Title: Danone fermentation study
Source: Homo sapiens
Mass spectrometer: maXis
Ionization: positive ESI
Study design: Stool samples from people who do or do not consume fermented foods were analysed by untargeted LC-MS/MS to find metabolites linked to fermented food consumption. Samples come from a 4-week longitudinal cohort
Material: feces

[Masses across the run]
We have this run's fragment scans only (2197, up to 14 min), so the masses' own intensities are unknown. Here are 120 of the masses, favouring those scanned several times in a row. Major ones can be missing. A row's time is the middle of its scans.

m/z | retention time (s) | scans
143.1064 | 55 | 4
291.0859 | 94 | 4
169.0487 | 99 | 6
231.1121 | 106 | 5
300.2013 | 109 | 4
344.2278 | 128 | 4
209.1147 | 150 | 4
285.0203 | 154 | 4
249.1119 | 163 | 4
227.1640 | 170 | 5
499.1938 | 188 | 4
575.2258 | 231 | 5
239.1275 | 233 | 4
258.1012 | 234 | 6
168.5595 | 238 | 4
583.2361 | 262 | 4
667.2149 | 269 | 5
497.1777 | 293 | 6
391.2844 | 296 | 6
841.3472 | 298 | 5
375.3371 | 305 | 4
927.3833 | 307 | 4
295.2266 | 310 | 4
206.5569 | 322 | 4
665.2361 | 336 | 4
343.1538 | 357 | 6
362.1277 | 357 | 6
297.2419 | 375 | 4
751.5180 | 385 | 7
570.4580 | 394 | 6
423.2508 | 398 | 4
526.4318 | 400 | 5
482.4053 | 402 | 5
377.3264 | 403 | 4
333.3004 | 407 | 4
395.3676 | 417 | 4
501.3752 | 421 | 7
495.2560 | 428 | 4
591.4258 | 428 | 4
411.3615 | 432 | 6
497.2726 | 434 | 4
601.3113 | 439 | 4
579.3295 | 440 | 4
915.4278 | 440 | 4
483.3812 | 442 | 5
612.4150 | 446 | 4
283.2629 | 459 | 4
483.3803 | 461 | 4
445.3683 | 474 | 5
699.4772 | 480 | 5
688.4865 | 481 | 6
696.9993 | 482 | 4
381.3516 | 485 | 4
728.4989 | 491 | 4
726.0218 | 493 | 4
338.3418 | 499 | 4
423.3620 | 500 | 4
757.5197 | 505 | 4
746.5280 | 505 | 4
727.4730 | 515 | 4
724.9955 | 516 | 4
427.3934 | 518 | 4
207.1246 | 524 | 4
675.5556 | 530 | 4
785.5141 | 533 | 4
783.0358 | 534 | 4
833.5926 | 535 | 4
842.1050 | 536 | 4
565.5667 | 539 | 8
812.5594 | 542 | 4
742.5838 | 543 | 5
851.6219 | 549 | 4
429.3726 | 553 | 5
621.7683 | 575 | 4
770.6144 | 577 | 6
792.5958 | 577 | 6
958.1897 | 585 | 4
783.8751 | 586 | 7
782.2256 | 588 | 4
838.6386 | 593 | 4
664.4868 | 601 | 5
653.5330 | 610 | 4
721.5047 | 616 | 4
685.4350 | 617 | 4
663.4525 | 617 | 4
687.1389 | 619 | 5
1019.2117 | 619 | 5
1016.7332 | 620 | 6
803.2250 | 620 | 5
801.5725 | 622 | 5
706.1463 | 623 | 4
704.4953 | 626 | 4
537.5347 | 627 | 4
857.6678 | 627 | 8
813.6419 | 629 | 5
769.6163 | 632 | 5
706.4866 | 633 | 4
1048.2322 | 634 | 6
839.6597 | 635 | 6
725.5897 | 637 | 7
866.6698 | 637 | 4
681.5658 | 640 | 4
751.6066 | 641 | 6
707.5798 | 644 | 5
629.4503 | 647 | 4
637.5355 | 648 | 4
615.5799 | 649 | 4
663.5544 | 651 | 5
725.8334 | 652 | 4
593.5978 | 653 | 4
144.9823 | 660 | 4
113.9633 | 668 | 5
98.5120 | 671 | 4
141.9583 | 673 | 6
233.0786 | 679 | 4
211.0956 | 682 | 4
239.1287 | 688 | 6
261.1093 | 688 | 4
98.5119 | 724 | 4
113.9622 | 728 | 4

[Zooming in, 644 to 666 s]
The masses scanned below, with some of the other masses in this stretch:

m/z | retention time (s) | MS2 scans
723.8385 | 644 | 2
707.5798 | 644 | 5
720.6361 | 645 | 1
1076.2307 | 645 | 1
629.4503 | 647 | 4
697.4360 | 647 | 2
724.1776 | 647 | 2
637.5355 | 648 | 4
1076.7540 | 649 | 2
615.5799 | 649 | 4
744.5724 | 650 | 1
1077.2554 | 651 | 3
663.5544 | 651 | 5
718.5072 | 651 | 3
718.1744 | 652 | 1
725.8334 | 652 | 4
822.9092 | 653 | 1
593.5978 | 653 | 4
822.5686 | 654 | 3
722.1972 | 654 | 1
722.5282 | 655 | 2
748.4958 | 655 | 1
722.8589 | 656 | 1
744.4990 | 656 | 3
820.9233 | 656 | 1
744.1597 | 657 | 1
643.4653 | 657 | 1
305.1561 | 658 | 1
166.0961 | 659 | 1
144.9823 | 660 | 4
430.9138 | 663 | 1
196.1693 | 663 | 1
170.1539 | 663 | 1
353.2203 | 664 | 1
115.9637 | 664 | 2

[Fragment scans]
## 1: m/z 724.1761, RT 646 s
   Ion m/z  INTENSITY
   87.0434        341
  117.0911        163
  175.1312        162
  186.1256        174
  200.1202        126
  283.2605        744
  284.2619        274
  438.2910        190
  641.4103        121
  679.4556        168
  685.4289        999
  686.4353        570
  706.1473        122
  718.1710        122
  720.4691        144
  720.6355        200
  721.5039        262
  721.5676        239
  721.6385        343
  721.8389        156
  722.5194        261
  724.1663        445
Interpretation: Small ions: 117.0911 C6H13O2+, 87.0434 C4H7O2+.

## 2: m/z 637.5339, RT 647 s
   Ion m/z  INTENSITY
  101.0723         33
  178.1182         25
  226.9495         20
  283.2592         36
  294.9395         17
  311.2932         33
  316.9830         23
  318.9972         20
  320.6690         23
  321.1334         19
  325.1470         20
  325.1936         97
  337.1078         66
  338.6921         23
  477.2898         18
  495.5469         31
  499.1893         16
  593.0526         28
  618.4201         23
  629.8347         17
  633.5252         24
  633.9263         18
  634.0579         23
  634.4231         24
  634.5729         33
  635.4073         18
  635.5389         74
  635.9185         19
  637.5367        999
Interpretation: Reads as inorganic or metal-containing ion. A better scan would help confirm this.

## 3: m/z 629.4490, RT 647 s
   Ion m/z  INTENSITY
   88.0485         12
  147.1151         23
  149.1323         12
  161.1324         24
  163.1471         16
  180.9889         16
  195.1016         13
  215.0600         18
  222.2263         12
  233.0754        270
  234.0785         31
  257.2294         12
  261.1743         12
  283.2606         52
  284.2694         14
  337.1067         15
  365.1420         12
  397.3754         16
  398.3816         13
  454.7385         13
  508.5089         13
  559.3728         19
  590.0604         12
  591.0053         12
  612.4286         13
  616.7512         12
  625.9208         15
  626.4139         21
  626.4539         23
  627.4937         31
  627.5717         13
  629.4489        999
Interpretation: Tentative composition C37H61N2O6+. A better scan would help confirm this.
Assigned peaks: m/z 149.1323 C11H17+; m/z 161.1324 C12H17+; m/z 163.1471 C12H19+; m/z 195.1016 C11H15O3+; m/z 233.0754 C8H13N2O6+; m/z 337.1067 C20H17O5+; m/z 559.3728 C32H51N2O6+ loss of C5H10; m/z 629.4489 C37H61N2O6+ precursor

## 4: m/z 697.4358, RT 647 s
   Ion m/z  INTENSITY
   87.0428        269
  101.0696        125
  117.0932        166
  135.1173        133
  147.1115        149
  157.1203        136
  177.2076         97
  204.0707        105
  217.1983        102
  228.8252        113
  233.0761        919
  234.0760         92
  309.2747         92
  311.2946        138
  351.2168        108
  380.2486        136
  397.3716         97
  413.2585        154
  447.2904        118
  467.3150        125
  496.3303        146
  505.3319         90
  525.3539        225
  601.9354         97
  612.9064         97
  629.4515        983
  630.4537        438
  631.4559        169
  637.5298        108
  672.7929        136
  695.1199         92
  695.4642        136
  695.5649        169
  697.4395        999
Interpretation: Small ions: 147.1115 C6H15N2O2+, 135.1173 C10H15+.

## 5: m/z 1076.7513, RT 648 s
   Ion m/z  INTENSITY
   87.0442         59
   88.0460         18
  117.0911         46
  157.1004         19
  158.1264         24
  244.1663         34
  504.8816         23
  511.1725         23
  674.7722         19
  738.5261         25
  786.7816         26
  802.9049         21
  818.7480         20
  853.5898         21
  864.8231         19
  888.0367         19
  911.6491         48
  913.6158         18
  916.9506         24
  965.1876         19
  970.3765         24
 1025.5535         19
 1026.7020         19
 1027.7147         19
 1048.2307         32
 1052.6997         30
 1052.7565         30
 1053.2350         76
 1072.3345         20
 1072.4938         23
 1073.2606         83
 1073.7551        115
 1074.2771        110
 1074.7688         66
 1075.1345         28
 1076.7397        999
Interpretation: Small ions: 157.1004 C12H13+, 117.0911 C6H13O2+, 87.0442 C4H7O2+.

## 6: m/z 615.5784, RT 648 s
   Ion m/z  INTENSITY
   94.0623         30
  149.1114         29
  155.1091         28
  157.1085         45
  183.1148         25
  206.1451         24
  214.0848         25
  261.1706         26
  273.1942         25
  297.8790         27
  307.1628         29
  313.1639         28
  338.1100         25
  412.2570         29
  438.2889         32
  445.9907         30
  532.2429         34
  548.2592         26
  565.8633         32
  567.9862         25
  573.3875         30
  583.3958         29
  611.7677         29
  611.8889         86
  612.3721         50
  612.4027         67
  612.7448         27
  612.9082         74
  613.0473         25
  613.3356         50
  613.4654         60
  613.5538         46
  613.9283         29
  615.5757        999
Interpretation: Tentative composition C38H76N2NaO2+. Another ion of the same compound would help confirm this.

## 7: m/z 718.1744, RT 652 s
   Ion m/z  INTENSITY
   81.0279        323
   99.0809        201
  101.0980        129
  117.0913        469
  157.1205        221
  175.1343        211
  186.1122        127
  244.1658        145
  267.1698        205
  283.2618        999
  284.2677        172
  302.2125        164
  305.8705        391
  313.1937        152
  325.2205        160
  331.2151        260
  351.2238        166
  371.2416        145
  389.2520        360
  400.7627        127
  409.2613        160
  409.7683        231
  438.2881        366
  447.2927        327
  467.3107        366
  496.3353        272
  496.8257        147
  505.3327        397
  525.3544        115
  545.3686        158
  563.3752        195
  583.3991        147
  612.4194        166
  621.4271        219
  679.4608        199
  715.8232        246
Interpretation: Small ions: 117.0913 C6H13O2+, 99.0809 C6H11O+.

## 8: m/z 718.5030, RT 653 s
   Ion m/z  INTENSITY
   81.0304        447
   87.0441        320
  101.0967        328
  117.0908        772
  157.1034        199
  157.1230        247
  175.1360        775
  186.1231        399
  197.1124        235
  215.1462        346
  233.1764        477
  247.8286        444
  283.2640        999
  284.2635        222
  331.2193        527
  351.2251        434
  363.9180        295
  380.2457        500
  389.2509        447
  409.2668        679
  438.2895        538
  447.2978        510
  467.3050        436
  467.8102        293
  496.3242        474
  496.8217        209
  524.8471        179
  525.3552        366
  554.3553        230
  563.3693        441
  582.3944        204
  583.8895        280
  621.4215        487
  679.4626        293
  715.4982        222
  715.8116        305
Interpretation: Small ions: 157.1230 C9H17O2+, 101.0967 C6H13O+, 87.0441 C4H7O2+.

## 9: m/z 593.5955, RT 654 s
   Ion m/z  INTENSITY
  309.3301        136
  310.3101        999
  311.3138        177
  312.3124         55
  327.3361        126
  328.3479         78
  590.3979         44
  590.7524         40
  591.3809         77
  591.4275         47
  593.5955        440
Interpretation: [M+H]+ of C38H76N2O2; a weak lead is CCCCCCCCCCCCCCCCCC(=O)NCCNC(=O)CCCCCCCCCCCCCCCCC or something close to it. A better scan would help confirm this.
Assigned peaks: m/z 310.3101 C20H40NO+; m/z 327.3361 C20H43N2O+; m/z 593.5955 C38H77N2O2+ precursor

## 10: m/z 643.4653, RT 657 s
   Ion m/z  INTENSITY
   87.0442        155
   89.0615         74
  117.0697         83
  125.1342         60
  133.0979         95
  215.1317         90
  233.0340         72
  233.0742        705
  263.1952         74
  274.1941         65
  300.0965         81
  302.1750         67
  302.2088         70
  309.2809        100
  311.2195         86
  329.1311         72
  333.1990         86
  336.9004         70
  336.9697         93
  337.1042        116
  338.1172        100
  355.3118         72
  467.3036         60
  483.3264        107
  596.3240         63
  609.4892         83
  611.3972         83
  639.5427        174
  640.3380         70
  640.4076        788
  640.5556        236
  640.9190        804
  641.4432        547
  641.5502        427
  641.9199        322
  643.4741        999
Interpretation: Small ions: 117.0697 C9H9+, 87.0442 C4H7O2+.

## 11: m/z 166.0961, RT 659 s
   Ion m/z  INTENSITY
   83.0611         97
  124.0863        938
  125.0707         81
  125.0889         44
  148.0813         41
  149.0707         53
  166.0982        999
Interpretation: C8H12N3O+; most likely C8H11N3O as [M+H]+. No structure assigned.
Assigned peaks: m/z 83.0611 C4H7N2+ loss of C4H5NO; m/z 124.0863 C6H10N3+ loss of C2H2O; m/z 125.0707 C6H9N2O+ loss of C2H3N; m/z 149.0707 C8H9N2O+ loss of NH3; m/z 166.0982 C8H12N3O+ precursor
Ranked candidates for C8H11N3O [M+H]+: CC(=O)Nc1ccc(C)c(N)n1 (in silico) 0.08; CC(=O)Nc1cc(C)cc(N)n1 (in silico) 0.04; CC(=O)Nc1nc(N)ccc1C (in silico) 0.03; something else 0.85

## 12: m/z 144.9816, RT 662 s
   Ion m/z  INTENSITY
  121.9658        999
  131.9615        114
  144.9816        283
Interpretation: Reads as inorganic or metal-containing ion.

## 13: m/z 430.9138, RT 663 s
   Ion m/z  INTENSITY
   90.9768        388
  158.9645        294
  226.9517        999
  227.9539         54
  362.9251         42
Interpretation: Reads as salt cluster ion.

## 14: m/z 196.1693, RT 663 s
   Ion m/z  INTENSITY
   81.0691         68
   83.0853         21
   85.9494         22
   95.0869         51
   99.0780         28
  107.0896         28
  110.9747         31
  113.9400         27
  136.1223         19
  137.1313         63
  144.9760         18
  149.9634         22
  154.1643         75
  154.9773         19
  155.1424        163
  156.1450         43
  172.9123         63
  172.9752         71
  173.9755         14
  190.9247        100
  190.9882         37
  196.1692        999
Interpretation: Composition C12H22NO+; not identified further.

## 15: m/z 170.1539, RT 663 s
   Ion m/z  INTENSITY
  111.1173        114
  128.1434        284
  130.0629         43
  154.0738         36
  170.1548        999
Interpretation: C10H20NO+; most likely C10H19NO as [M+H]+. No structure assigned.
Assigned peaks: m/z 111.1173 C8H15+ loss of C2H5NO; m/z 128.1434 C8H18N+ loss of C2H2O; m/z 170.1548 C10H20NO+ precursor
Ranked candidates for C10H19NO [M+H]+: N-oct-7-enylacetamide, C=CCCCCCCNC(C)=O 0.11; something else 0.89

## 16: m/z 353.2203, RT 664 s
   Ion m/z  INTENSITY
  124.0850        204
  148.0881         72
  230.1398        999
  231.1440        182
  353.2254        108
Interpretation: Ranked ion formulas (unconfirmed): C22H29N2O2+, score 0.13.

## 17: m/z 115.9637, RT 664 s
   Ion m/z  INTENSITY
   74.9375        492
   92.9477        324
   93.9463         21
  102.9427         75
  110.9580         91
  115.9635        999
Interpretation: Reads as inorganic or metal-containing ion.

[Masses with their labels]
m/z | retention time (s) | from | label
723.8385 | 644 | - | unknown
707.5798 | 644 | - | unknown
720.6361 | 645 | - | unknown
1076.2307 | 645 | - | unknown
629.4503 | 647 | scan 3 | tentatively C37H61N2O6+
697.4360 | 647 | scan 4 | unknown
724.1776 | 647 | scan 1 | unknown
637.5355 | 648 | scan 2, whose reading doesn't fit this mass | unknown
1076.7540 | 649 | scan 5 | unknown
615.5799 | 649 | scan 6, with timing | probably [M+Na]+ of the molecule that gives 593.5978 (C38H76N2O2), usually a lab contaminant
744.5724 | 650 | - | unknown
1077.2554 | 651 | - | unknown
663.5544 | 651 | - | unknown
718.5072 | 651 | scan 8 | unknown
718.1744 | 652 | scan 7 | unknown
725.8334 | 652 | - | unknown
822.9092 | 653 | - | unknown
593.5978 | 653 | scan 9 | tentatively CCCCCCCCCCCCCCCCCC(=O)NCCNC(=O)CCCCCCCCCCCCCCCCC or an isomer, C38H76N2O2 [M+H]+, usually a lab contaminant
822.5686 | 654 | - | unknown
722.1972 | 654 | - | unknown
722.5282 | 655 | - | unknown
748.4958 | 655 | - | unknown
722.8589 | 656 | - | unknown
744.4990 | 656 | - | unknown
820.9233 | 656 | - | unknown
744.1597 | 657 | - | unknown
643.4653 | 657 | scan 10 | unknown
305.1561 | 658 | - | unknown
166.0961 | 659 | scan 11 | probably C8H11N3O [M+H]+
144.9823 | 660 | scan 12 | probably an inorganic or metal-containing ion
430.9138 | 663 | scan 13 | probably a salt cluster ion
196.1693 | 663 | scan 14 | probably C12H22NO+
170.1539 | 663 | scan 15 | probably C10H19NO [M+H]+
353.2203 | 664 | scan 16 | unknown
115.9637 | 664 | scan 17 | probably an inorganic or metal-containing ion

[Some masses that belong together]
- At 653 s, 2 masses probably come from one molecule, tentatively CCCCCCCCCCCCCCCCCC(=O)NCCNC(=O)CCCCCCCCCCCCCCCCC or an isomer (C38H76N2O2), usually a lab contaminant: 593.5978 [M+H]+ and 615.5799 [M+Na]+.